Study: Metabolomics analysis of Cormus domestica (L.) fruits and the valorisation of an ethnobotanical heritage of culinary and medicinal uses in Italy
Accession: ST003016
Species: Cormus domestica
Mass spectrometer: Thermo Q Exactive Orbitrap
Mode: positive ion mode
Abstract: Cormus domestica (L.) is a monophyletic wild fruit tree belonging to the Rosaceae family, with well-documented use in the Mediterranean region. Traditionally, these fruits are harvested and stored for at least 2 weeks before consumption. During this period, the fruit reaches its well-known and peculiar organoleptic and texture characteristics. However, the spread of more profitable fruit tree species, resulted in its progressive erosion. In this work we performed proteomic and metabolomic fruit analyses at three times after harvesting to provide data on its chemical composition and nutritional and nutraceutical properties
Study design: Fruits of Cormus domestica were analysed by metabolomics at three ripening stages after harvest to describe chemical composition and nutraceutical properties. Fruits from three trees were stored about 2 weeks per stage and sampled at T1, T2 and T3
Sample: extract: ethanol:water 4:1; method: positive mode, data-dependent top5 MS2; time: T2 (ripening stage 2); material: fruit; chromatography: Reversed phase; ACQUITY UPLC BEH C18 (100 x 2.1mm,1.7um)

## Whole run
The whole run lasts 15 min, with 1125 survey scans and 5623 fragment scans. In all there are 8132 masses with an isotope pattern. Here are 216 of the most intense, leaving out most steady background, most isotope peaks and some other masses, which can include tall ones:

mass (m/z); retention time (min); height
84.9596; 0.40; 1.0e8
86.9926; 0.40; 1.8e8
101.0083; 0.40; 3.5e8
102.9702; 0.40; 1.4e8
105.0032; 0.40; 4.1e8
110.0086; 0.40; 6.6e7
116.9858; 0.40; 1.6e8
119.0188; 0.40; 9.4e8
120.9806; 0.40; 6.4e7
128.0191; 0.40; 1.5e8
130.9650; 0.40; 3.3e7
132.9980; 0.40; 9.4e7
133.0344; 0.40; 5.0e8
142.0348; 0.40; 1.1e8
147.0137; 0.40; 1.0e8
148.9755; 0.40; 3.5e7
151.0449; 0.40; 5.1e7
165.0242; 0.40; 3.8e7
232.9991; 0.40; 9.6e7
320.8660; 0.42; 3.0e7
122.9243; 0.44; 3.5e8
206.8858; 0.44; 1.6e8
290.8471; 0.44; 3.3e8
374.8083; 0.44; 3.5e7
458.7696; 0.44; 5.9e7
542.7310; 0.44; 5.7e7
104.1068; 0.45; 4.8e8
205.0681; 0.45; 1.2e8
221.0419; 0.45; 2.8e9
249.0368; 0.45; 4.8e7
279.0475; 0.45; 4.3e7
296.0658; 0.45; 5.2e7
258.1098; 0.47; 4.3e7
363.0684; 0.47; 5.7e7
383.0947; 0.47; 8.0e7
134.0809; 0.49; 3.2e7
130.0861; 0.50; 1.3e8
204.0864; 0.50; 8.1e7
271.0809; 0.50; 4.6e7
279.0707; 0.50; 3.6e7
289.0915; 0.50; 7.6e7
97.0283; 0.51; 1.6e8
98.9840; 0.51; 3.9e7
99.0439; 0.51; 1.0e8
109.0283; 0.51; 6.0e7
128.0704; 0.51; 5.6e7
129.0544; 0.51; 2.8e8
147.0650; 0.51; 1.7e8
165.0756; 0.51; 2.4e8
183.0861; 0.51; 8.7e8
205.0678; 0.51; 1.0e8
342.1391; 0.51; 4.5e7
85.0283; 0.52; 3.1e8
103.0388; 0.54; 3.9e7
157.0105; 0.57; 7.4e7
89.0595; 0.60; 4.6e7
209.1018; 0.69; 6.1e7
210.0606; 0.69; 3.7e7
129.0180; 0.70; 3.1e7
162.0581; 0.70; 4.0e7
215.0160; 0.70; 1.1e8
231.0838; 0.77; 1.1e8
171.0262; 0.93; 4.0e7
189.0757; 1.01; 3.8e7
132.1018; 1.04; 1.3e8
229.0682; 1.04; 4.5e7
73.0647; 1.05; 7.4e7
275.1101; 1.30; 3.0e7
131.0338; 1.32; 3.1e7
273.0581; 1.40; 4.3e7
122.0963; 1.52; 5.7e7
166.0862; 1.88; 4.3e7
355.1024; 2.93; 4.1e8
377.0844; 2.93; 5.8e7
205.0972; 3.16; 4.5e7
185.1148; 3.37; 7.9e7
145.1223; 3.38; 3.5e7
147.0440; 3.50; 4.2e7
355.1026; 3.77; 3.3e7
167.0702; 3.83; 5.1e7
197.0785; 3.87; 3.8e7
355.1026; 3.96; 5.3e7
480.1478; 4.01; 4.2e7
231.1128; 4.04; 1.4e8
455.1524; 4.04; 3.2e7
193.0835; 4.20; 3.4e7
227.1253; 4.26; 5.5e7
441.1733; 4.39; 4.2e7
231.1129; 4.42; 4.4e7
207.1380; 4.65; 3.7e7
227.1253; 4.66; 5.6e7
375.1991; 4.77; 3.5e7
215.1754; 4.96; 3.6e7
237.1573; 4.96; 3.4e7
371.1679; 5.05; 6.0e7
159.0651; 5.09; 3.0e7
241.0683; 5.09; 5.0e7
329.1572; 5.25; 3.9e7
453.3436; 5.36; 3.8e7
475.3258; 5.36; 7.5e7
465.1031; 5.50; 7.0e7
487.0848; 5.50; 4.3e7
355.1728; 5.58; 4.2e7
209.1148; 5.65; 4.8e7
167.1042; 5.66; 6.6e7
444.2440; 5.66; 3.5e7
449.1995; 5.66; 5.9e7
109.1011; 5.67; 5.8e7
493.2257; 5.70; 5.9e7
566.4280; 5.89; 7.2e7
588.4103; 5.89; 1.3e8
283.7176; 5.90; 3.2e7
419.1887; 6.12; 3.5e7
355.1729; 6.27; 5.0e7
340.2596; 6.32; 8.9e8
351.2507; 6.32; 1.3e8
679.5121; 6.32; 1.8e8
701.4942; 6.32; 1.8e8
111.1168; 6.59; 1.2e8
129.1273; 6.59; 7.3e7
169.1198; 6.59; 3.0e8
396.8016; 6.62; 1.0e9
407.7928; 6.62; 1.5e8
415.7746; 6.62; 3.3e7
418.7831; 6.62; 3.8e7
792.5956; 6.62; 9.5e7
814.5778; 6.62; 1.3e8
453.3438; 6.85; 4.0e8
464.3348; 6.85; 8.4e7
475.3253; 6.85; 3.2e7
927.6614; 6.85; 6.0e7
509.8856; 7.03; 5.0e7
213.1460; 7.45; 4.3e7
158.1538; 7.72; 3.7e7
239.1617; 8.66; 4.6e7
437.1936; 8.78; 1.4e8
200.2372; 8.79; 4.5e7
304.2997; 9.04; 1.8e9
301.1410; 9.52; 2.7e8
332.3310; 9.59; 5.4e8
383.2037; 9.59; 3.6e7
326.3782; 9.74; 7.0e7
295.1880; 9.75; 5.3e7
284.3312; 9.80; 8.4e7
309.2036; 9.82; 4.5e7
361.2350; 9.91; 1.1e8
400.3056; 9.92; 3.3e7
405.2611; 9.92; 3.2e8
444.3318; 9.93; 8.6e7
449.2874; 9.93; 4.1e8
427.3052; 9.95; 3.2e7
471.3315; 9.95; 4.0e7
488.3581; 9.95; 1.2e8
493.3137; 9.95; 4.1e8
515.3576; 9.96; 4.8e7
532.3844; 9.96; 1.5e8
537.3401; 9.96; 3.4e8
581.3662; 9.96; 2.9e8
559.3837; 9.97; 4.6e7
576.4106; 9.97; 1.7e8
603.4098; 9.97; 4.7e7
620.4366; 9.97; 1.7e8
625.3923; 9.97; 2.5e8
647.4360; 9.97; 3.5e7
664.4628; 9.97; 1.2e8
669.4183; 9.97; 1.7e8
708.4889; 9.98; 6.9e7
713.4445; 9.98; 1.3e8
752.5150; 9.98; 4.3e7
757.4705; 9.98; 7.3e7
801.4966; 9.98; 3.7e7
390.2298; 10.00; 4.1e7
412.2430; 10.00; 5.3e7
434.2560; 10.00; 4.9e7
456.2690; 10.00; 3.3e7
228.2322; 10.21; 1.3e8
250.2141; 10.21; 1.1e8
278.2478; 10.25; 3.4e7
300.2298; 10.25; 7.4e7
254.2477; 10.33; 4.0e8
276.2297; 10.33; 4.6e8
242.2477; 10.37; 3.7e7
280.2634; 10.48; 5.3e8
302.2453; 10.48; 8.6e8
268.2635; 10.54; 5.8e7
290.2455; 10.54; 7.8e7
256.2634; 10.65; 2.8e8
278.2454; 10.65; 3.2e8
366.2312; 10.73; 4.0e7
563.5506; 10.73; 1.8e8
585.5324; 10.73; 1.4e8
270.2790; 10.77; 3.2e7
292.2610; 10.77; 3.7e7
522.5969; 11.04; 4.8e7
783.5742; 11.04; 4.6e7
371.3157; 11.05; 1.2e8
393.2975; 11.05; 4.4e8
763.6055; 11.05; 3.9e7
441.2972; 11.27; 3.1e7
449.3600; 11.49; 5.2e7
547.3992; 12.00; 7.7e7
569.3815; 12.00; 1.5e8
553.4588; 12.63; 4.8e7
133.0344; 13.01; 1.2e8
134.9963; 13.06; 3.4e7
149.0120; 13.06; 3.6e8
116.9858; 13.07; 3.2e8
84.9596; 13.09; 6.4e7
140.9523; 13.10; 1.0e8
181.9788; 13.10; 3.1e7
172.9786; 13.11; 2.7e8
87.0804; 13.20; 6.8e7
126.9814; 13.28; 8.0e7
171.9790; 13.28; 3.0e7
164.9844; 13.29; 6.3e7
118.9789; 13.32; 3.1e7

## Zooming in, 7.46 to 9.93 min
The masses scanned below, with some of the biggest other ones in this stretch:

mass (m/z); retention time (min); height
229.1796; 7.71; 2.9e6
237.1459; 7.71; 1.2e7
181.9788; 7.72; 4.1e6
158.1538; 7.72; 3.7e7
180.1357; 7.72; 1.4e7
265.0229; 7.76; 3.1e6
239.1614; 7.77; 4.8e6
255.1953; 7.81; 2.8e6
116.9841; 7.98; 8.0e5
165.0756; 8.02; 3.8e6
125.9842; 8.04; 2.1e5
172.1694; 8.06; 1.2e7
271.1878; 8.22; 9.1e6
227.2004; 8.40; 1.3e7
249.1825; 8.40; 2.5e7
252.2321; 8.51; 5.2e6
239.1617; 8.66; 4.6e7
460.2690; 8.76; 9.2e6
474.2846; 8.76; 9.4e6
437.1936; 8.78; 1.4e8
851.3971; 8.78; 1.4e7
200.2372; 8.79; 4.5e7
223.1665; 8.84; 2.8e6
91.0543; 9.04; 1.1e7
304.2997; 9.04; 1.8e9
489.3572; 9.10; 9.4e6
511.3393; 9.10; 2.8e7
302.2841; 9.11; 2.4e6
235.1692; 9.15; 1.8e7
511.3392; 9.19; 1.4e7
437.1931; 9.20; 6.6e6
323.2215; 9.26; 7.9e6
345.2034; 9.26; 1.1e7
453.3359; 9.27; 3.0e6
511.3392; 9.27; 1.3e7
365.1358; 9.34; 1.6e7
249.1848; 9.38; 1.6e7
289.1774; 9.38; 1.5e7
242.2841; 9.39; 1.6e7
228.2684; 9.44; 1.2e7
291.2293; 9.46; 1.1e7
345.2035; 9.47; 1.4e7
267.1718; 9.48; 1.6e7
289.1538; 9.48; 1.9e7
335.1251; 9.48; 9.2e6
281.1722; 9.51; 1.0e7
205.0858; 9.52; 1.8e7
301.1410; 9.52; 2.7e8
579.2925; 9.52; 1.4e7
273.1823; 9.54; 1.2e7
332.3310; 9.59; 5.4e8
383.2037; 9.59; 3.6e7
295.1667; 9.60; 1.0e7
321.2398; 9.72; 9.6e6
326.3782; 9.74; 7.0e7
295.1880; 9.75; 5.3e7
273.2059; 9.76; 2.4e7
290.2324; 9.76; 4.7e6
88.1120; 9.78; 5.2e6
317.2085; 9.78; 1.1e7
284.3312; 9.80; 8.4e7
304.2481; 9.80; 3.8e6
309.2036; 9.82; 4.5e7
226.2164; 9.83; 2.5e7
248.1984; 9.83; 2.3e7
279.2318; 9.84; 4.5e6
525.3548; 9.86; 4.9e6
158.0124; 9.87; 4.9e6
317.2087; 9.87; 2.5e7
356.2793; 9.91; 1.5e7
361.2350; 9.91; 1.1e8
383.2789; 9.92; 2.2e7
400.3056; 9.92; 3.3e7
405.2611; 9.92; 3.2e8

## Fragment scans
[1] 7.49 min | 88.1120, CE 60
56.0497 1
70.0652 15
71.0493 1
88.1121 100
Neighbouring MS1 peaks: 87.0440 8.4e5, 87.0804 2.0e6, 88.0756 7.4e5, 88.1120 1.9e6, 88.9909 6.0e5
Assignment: The ion is C5H14N+.

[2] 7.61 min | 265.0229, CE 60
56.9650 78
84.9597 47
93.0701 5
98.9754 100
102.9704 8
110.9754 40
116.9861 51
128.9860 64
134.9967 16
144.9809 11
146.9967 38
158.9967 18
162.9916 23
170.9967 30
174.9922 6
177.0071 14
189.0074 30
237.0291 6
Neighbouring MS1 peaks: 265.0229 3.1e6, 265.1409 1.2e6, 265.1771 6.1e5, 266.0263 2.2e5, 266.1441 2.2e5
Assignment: Likely calcium adduct ion: CaC7H13O8+.

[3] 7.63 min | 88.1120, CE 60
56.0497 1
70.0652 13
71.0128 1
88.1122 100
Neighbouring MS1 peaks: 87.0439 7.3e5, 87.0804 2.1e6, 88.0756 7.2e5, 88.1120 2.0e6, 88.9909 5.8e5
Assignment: The ion is C5H14N+.

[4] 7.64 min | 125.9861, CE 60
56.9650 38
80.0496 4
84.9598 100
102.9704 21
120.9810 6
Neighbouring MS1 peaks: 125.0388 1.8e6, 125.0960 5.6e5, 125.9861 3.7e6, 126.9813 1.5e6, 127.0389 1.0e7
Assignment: Likely calcium adduct ion: CaC3H4NO2+.

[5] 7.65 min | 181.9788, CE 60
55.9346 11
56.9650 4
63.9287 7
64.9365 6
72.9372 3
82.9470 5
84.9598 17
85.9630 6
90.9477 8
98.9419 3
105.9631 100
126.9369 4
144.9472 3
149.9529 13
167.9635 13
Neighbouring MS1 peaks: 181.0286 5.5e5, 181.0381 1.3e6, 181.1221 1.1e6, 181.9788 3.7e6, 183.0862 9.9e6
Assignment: Likely inorganic or metal-containing ion.

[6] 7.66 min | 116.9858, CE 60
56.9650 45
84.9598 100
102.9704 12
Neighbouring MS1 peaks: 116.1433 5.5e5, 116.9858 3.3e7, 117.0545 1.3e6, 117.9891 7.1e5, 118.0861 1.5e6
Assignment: Likely inorganic or metal-containing ion.

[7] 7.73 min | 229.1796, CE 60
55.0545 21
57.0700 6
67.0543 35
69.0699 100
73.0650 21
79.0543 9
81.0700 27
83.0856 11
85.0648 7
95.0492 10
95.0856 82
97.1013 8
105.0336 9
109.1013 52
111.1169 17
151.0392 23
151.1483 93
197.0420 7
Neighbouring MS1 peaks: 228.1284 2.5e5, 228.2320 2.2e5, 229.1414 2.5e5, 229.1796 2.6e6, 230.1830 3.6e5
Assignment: Ion C13H25O3+, likely [M+H]+ of C13H24O3; structure open.
Assigned peaks: 55.0545 C4H7+ loss of C9H18O3 | 57.0700 C4H9+ loss of C9H16O3 | 67.0543 C5H7+ loss of C8H18O3 | 69.0699 C5H9+ loss of C8H16O3 | 73.0650 C4H9O+ loss of C9H16O2 | 79.0543 C6H7+ | 81.0700 C6H9+ loss of C7H16O3 | 83.0856 C6H11+ loss of C7H14O3 | 85.0648 C5H9O+ loss of C8H16O2 | 95.0492 C6H7O+ | 95.0856 C7H11+ loss of C6H14O3 | 97.1013 C7H13+ loss of C6H12O3 | 109.1013 C8H13+ loss of C5H12O3 | 111.1169 C8H15+ loss of C5H10O3 | 151.1483 C11H19+ loss of C2H6O3

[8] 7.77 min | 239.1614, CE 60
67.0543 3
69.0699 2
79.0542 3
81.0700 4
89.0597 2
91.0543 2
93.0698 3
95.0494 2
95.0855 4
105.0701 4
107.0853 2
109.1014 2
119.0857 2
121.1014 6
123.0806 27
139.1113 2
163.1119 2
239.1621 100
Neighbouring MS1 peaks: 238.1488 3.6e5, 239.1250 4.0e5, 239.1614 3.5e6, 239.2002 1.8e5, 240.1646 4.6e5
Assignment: Tentative composition C12H24NaO3+.
Assigned peaks: 67.0543 C5H7+ | 69.0699 C5H9+ loss of C7H15NaO3 | 79.0542 C6H7+ | 81.0700 C6H9+ | 91.0543 C7H7+ | 93.0698 C7H9+ | 95.0494 C6H7O+ | 95.0855 C7H11+ | 105.0701 C8H9+ | 107.0853 C8H11+ | 109.1014 C8H13+ | 119.0857 C9H11+ | 121.1014 C9H13+ | 123.0806 C8H11O+ | 139.1113 C9H15O+ | 239.1621 precursor

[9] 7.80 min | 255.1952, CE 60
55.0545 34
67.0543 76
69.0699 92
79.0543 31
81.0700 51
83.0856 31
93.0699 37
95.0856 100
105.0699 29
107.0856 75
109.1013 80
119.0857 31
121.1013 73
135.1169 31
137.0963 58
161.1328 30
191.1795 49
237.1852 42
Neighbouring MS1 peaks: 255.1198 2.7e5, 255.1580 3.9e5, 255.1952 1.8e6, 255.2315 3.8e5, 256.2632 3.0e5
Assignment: The ion is C15H27O3+.
Assigned peaks: 55.0545 C4H7+ | 67.0543 C5H7+ loss of C10H20O3 | 69.0699 C5H9+ loss of C10H18O3 | 79.0543 C6H7+ loss of C9H20O3 | 81.0700 C6H9+ loss of C9H18O3 | 83.0856 C6H11+ loss of C9H16O3 | 93.0699 C7H9+ loss of C8H18O3 | 95.0856 C7H11+ loss of C8H16O3 | 105.0699 C8H9+ | 107.0856 C8H11+ loss of C7H16O3 | 109.1013 C8H13+ loss of C7H14O3 | 119.0857 C9H11+ | 121.1013 C9H13+ loss of C6H14O3 | 135.1169 C10H15+ loss of C5H12O3 | 137.0963 C9H13O+ loss of C6H14O2 | 161.1328 C12H17+ | 191.1795 C14H23+ loss of CH2O2 + H2O | 237.1852 C15H25O2+ loss of H2O

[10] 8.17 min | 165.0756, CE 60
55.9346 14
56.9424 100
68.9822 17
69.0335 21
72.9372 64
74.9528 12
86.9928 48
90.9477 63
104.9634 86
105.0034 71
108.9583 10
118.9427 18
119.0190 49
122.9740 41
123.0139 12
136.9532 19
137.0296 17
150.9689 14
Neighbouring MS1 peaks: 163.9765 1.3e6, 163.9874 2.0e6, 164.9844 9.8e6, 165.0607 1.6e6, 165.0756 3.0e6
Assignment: Ion C6H13O5+, likely [M+H]+ of C6H12O5; structure open. Much of the strong signal is not assigned to this ion. The spectrum may be mixed.

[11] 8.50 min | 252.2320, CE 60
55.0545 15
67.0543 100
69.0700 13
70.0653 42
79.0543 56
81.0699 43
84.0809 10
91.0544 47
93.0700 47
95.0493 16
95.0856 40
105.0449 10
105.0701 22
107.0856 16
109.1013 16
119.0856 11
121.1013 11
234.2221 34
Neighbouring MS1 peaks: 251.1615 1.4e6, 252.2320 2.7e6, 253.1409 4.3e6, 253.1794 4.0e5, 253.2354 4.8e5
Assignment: Ion C16H30NO+, likely [M+H]+ of C16H29NO; structure open.
Assigned peaks: 55.0545 C4H7+ loss of C12H23NO | 67.0543 C5H7+ loss of C11H23NO | 69.0700 C5H9+ loss of C11H21NO | 70.0653 C4H8N+ loss of C12H22O | 79.0543 C6H7+ loss of C10H23NO | 81.0699 C6H9+ loss of C10H21NO | 84.0809 C5H10N+ loss of C11H20O | 91.0544 C7H7+ | 93.0700 C7H9+ loss of C9H21NO | 95.0493 C6H7O+ loss of C10H23N | 95.0856 C7H11+ loss of C9H19NO | 105.0701 C8H9+ | 107.0856 C8H11+ loss of C8H19NO | 109.1013 C8H13+ loss of C8H17NO | 119.0856 C9H11+ | 121.1013 C9H13+ loss of C7H17NO | 234.2221 C16H28N+ loss of H2O

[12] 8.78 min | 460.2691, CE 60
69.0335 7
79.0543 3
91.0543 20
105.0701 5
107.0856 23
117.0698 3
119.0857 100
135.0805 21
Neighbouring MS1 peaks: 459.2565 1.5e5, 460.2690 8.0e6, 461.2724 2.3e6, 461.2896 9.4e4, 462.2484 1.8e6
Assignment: Precursor ion composition C26H38NO6+; no structure assigned.
Assigned peaks: 69.0335 C4H5O+ | 91.0543 C7H7+ | 105.0701 C8H9+ | 107.0856 C8H11+ | 119.0857 C9H11+ | 135.0805 C9H11O+

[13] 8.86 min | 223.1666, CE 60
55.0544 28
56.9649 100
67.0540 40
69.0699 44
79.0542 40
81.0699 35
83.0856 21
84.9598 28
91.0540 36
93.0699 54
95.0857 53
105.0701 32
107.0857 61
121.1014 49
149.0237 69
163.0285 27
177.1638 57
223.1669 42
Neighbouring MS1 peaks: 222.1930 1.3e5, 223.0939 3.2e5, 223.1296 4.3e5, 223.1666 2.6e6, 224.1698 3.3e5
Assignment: Tentative composition C12H24NaO2+. Another ion of the same compound would help confirm this.

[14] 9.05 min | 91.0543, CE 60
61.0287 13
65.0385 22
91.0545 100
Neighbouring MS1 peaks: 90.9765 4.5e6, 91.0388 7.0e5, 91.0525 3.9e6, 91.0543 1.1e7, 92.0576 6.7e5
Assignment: The ion is C7H7+. May be an in-source fragment.
Assigned peaks: 65.0385 C5H5+ loss of C2H2 | 91.0545 precursor

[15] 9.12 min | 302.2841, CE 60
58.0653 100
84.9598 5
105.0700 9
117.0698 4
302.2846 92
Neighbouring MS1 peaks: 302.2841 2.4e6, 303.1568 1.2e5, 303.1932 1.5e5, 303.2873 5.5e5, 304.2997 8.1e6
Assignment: The ion is C21H36N+.
Assigned peaks: 58.0653 C3H8N+ | 105.0700 C8H9+ loss of C13H27N | 302.2846 precursor

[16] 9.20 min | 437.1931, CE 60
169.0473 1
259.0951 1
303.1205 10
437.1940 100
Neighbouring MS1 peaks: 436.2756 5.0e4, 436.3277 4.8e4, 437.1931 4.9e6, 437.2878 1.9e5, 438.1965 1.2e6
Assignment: The ion is C24H30NaO6+.
Candidates for C24H30O6 [M+Na]+, with the chance of each: Dimethyldibenzylidene sorbitol, Cc1ccc(C2OC3COC(c4ccc(C)c(C)c4)OC3C(C(O)CO)O2)cc1C 0.13 | CCc1ccc(C2OC3COC(c4ccc(CC)cc4)OC3C(C(O)CO)O2)cc1 0.05 | Cc1ccc(C2OC3COC(c4ccc(C)cc4C)OC3C(C(O)CO)O2)c(C)c1 0.04 | something else 0.78
Assigned peaks: 169.0473 C6H10NaO4+ | 259.0951 C13H16NaO4+ loss of C11H14O2 | 303.1205 C15H20NaO5+ loss of C9H10O | 437.1940 precursor

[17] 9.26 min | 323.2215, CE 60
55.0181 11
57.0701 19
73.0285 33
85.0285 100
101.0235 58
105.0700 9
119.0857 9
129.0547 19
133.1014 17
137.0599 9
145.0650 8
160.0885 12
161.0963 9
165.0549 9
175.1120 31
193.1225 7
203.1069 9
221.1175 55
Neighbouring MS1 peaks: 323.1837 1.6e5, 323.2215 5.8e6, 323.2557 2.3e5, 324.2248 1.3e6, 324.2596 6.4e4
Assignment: Ion C19H31O4+, likely [M+H]+ of C19H30O4; structure open.
Assigned peaks: 55.0181 C3H3O+ | 57.0701 C4H9+ | 73.0285 C3H5O2+ | 85.0285 C4H5O2+ | 101.0235 C4H5O3+ | 105.0700 C8H9+ | 119.0857 C9H11+ | 129.0547 C6H9O3+ loss of C13H22O | 133.1014 C10H13+ loss of C9H18O4 | 137.0599 C8H9O2+ loss of C11H22O2 | 145.0650 C10H9O+ | 160.0885 C11H12O+• | 161.0963 C11H13O+ loss of C8H18O3 | 165.0549 C9H9O3+ loss of C10H22O | 175.1120 C12H15O+ loss of C7H16O3 | 193.1225 C12H17O2+ loss of C7H14O2 | 221.1175 C13H17O3+ loss of C6H14O

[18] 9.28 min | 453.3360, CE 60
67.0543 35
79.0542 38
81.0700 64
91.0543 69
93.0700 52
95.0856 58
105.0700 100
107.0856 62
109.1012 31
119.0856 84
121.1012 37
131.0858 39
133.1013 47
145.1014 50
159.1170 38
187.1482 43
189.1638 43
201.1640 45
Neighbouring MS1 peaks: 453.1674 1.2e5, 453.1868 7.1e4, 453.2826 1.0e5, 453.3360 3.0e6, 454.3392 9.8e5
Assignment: The ion is C30H45O3+. Likely class: Prenol lipids.
Assigned peaks: 67.0543 C5H7+ | 79.0542 C6H7+ | 81.0700 C6H9+ | 91.0543 C7H7+ | 93.0700 C7H9+ | 95.0856 C7H11+ | 105.0700 C8H9+ | 107.0856 C8H11+ | 109.1012 C8H13+ | 119.0856 C9H11+ | 121.1012 C9H13+ | 131.0858 C10H11+ | 133.1013 C10H13+ | 145.1014 C11H13+ | 159.1170 C12H15+ | 187.1482 C14H19+ | 189.1638 C14H21+ | 201.1640 C15H21+

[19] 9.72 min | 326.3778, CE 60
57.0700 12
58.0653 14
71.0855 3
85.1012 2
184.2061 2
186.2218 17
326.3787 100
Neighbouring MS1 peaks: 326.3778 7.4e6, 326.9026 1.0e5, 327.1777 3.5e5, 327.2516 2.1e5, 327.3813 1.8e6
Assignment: Didecyl-dimethylammonium, CCCCCCCCCC[N+](C)(C)CCCCCCCCCC or a close isomer (C22H48N, [M]+). Likely class: Organonitrogen compounds.
Assigned peaks: 57.0700 C4H9+ | 58.0653 C3H8N+ | 71.0855 C5H11+ | 85.1012 C6H13+ | 184.2061 C12H26N+ loss of C10H22 | 186.2218 C12H28N+ loss of C10H20 | 326.3787 precursor

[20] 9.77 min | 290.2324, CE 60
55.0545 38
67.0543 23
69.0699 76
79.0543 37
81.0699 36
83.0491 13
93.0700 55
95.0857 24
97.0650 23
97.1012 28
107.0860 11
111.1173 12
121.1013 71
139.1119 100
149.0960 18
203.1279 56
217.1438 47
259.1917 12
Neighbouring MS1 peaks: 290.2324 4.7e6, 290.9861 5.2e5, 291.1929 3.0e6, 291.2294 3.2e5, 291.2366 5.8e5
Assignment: The ion is C15H32NO4+. Likely class: Fatty Acyls.
Assigned peaks: 55.0545 C4H7+ | 67.0543 C5H7+ | 69.0699 C5H9+ | 79.0543 C6H7+ | 81.0699 C6H9+ | 83.0491 C5H7O+ | 93.0700 C7H9+ | 95.0857 C7H11+ | 97.0650 C6H9O+ | 97.1012 C7H13+ loss of C8H19NO4 | 107.0860 C8H11+ | 111.1173 C8H15+ loss of C7H17NO4 | 121.1013 C9H13+ | 139.1119 C9H15O+ | 149.0960 C10H13O+ | 203.1279 C10H19O4+ loss of C5H13N | 217.1438 C11H21O4+ loss of C4H11N

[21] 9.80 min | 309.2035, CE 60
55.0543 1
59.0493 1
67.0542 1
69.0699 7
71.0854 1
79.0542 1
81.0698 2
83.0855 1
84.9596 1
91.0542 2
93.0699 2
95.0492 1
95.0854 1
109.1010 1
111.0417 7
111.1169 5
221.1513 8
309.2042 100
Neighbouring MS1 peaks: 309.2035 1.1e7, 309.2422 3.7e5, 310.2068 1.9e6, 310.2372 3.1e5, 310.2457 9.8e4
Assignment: [M+Na]+ of C16H30O4, probably 2,2,4-Trimethyl-1,3-pentadienol diisobutyrate, CC(C)C(=O)OCC(C)(C)C(OC(=O)C(C)C)C(C)C. Likely class: Carboxylic acids and derivatives.
Candidates for C16H30O4 [M+Na]+, with the chance of each: 2,2,4-Trimethyl-1,3-pentadienol diisobutyrate, CC(C)C(=O)OCC(C)(C)C(OC(=O)C(C)C)C(C)C 0.72 | (3-butanoyloxy-2,2,4-trimethylpentyl) butanoate, CCCC(=O)OCC(C)(C)C(OC(=O)CCC)C(C)C 0.04 | something else 0.24
Assigned peaks: 55.0543 C4H7+ | 59.0493 C3H7O+ | 67.0542 C5H7+ | 69.0699 C5H9+ | 71.0854 C5H11+ | 79.0542 C6H7+ | 81.0698 C6H9+ | 83.0855 C6H11+ | 91.0542 C7H7+ | 93.0699 C7H9+ | 95.0492 C6H7O+ | 95.0854 C7H11+ | 109.1010 C8H13+ | 111.0417 C4H8NaO2+ loss of C12H22O2 | 111.1169 C8H15+ loss of C8H15NaO4 | 221.1513 C12H22NaO2+ loss of C4H8O2 | 309.2042 precursor

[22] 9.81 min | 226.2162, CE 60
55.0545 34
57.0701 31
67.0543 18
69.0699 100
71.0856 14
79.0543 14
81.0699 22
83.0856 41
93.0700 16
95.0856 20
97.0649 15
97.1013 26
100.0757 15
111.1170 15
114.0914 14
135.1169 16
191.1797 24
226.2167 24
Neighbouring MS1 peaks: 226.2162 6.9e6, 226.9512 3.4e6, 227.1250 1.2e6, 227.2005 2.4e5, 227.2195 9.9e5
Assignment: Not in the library, but it fragments like FA 14:1 offset by -0.9840 = +HN -O. (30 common, 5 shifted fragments) So [M+H]+ of C14H27NO. Most simply O replaced by NH (such as acid to amide), position undetermined.
Assigned peaks: 55.0545 C4H7+ loss of C10H21NO | 57.0701 C4H9+ loss of C10H19NO | 67.0543 C5H7+ loss of C9H21NO | 69.0699 C5H9+ loss of C9H19NO | 71.0856 C5H11+ loss of C9H17NO | 79.0543 C6H7+ | 81.0699 C6H9+ loss of C8H19NO | 83.0856 C6H11+ loss of C8H17NO | 93.0700 C7H9+ | 95.0856 C7H11+ loss of C7H17NO | 97.0649 C6H9O+ loss of C8H19N | 97.1013 C7H13+ loss of C7H15NO | 100.0757 C5H10NO+ loss of C9H18 | 111.1170 C8H15+ loss of C6H13NO | 114.0914 C6H12NO+ loss of C8H16 | 191.1797 C14H23+ loss of H2O + NH3 | 226.2167 precursor

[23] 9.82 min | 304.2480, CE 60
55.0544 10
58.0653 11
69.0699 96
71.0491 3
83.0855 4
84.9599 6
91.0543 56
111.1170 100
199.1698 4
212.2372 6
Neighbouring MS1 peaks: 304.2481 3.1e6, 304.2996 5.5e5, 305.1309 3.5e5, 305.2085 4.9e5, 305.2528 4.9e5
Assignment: Elutes with scan 21, and the two masses fit one molecule, C16H30O4, as [M+Na]+ there and [M+NH4]+ here. The ion is then C16H34NO4+.
Assigned peaks: 55.0544 C4H7+ | 69.0699 C5H9+ | 83.0855 C6H11+ | 91.0543 C7H7+ | 111.1170 C8H15+ loss of C8H19NO4 | 212.2372 C14H30N+ loss of C2H4O4

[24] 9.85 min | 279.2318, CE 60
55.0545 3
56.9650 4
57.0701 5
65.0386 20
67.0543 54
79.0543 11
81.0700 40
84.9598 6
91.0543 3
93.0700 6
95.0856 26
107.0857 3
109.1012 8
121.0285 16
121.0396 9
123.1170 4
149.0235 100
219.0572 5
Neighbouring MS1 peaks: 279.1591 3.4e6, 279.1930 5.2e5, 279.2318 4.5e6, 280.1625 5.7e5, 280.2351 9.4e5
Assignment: The ion is C18H31O2+. Likely class: Fatty Acyls. The spectrum may be mixed.
Assigned peaks: 57.0701 C4H9+ | 65.0386 C5H5+ | 67.0543 C5H7+ | 79.0543 C6H7+ | 81.0700 C6H9+ loss of C12H22O2 | 93.0700 C7H9+ loss of C11H22O2 | 95.0856 C7H11+ loss of C11H20O2 | 109.1012 C8H13+ loss of C10H18O2

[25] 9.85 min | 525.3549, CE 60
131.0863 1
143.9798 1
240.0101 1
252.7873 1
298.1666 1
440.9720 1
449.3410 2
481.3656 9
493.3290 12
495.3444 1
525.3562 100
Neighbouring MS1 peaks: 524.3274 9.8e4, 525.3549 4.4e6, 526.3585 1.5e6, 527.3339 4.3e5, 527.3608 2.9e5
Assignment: Tentative composition C31H50NaO5+.
Candidates for C31H50O5 [M+Na]+, with the chance of each: COC1CC2(C)C(CCC3(C)C2CC=C2C4CC(C)(C)CCC4(C(=O)O)CCC23C)C(C)(CO)C1O 0.09 | COC1CC2(C)C(CCC3(C)C2CC=C2C4C(C(=O)O)(CCC(C)C4(C)O)CCC23C)C(C)(C)CO1 0.04 | something else 0.87
Assigned peaks: 131.0863 C10H11+ | 449.3410 C31H45O2+ | 481.3656 C30H50NaO3+ loss of CO2 | 493.3290 C30H46NaO4+ loss of CH4O | 495.3444 C30H48NaO4+ loss of CH2O | 525.3562 precursor

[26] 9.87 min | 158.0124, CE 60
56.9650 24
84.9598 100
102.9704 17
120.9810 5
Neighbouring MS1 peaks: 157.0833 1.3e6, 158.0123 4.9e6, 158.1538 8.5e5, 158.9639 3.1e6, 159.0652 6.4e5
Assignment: Likely inorganic or metal-containing ion.

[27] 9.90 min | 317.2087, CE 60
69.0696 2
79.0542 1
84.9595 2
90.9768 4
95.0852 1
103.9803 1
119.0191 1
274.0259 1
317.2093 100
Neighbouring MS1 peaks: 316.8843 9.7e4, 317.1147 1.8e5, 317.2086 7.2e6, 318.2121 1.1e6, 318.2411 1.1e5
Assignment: The ion is C18H30NaO3+. Another ion of the same compound would help confirm this.

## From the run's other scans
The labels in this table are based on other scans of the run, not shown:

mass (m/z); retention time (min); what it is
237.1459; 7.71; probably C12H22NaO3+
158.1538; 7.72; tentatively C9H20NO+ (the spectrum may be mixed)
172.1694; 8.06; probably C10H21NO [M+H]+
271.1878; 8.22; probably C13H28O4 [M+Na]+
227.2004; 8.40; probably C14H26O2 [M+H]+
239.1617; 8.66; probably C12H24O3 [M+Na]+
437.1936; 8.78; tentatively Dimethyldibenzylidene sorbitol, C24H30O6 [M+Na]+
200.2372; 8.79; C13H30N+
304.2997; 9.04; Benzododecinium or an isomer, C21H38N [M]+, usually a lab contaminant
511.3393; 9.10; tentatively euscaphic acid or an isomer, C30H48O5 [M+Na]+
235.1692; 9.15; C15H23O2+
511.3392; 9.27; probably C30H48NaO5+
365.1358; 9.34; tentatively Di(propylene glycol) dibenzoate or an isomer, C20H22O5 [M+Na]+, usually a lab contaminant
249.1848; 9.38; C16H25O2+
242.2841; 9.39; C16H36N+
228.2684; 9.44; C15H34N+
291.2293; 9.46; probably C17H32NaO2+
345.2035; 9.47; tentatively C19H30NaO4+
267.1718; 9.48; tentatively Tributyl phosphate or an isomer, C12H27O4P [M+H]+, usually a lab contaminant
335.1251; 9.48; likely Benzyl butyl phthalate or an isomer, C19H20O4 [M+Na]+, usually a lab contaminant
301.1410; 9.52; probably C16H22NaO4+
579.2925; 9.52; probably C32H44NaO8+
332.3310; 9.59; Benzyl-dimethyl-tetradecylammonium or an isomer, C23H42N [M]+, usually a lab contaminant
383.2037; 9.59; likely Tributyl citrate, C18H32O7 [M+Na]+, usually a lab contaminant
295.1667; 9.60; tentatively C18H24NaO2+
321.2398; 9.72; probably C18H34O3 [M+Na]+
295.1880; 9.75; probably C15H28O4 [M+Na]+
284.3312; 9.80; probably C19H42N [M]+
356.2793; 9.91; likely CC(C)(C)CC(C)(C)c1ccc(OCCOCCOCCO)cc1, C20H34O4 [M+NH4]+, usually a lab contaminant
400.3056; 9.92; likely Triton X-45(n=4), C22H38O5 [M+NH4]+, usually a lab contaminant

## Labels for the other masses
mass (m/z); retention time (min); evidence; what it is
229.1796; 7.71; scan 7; probably C13H24O3 [M+H]+
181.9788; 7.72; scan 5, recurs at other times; probably an inorganic or metal-containing ion (perhaps background, or a peak's tail)
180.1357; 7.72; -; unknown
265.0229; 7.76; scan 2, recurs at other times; probably a calcium adduct ion (perhaps background, or a peak's tail)
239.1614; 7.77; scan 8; tentatively C12H24NaO3+
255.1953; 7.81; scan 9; C15H27O3+
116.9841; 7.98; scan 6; probably an inorganic or metal-containing ion
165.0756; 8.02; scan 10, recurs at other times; probably C6H12O5 [M+H]+ (the spectrum may be mixed) (perhaps background, or a peak's tail)
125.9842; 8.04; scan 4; probably a calcium adduct ion
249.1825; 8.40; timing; probably [M+Na]+ of the molecule that gives 227.2004 (C14H26O2)
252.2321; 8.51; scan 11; probably C16H29NO [M+H]+
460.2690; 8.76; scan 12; C26H38NO6+
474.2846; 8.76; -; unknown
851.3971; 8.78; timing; probably [2M+Na]+ of the molecule that gives 437.1936 (tentatively Dimethyldibenzylidene sorbitol)
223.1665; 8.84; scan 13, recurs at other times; tentatively C12H24NaO2+ (perhaps background, or a peak's tail)
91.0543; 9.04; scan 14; probably C7H7+
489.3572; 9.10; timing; probably [M+H]+ of the molecule that gives 511.3393 (tentatively euscaphic acid or an isomer)
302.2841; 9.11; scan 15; C21H36N+
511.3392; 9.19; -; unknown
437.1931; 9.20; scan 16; C24H30NaO6+
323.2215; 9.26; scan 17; probably C19H30O4 [M+H]+
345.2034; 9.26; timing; probably [M+Na]+ of the molecule that gives 323.2215 (C19H30O4)
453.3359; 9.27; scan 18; C30H45O3+
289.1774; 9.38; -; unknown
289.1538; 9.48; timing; probably [M+Na]+ of the molecule that gives 267.1718 (tentatively Tributyl phosphate or an isomer), usually a lab contaminant
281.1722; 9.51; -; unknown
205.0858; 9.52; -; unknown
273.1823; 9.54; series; probably a PEG-type polymer or detergent, in a series with steps of C2H4O
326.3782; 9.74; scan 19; Didecyl-dimethylammonium or an isomer, C22H48N [M]+, usually a lab contaminant
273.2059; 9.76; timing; probably [M+H]+ of the molecule that gives 295.1880 (C15H28O4)
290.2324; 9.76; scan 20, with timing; probably [M+NH4]+ of the molecule that gives 295.1880 (C15H28O4)
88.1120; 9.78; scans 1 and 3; probably C5H14N+
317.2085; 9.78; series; probably a PEG-type polymer or detergent, in a series with steps of C2H4O
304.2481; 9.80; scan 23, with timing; probably [M+NH4]+ of the molecule that gives 309.2036 (C16H30O4), usually a lab contaminant
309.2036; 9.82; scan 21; likely 2,2,4-Trimethyl-1,3-pentadienol diisobutyrate, C16H30O4 [M+Na]+, usually a lab contaminant
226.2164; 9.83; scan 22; probably C14H27NO [M+H]+
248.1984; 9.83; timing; probably [M+Na]+ of the molecule that gives 226.2164 (C14H27NO)
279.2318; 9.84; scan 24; C18H31O2+ (the spectrum may be mixed)
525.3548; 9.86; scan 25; tentatively C31H50NaO5+
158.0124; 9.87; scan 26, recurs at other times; probably an inorganic or metal-containing ion (perhaps background, or a peak's tail)
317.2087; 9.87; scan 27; probably C18H30NaO3+, in a PEG-type series, so probably a contaminant
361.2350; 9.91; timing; probably [M+Na]+ of the molecule that gives 356.2793 (likely CC(C)(C)CC(C)(C)c1ccc(OCCOCCOCCO)cc1), usually a lab contaminant
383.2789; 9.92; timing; probably [M+H]+ of the molecule that gives 400.3056 (likely Triton X-45(n=4)), usually a lab contaminant
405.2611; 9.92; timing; probably [M+Na]+ of the molecule that gives 400.3056 (likely Triton X-45(n=4)), usually a lab contaminant

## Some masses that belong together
- At 8.40 min, 2 masses probably come from one molecule, C14H26O2: 227.2004 [M+H]+ and 249.1825 [M+Na]+.
- At 8.78 min, 2 masses probably come from one molecule, tentatively Dimethyldibenzylidene sorbitol (C24H30O6): 437.1936 [M+Na]+ and 851.3971 [2M+Na]+.
- At 9.10 min, 2 masses probably come from one molecule, tentatively euscaphic acid or an isomer (C30H48O5): 511.3393 [M+Na]+ and 489.3572 [M+H]+.
- At 9.26 min, 2 masses probably come from one molecule, C19H30O4: 323.2215 [M+H]+ and 345.2034 [M+Na]+.
- At 9.48 min, 2 masses probably come from one molecule, tentatively Tributyl phosphate or an isomer (C12H27O4P), usually a lab contaminant: 267.1718 [M+H]+ and 289.1538 [M+Na]+.
- At 9.75 min, 3 masses probably come from one molecule, C15H28O4: 295.1880 [M+Na]+, 273.2059 [M+H]+ and 290.2324 [M+NH4]+.
- At 9.82 min, 2 masses probably come from one molecule, likely 2,2,4-Trimethyl-1,3-pentadienol diisobutyrate (C16H30O4), usually a lab contaminant: 309.2036 [M+Na]+ and 304.2481 [M+NH4]+.
- At 9.83 min, 2 masses probably come from one molecule, C14H27NO: 226.2164 [M+H]+ and 248.1984 [M+Na]+.
- At 9.91 min, 2 masses probably come from one molecule, likely CC(C)(C)CC(C)(C)c1ccc(OCCOCCOCCO)cc1 (C20H34O4), usually a lab contaminant: 356.2793 [M+NH4]+ and 361.2350 [M+Na]+.
- At 9.92 min, 3 masses probably come from one molecule, likely Triton X-45(n=4) (C22H38O5), usually a lab contaminant: 400.3056 [M+NH4]+, 383.2789 [M+H]+ and 405.2611 [M+Na]+.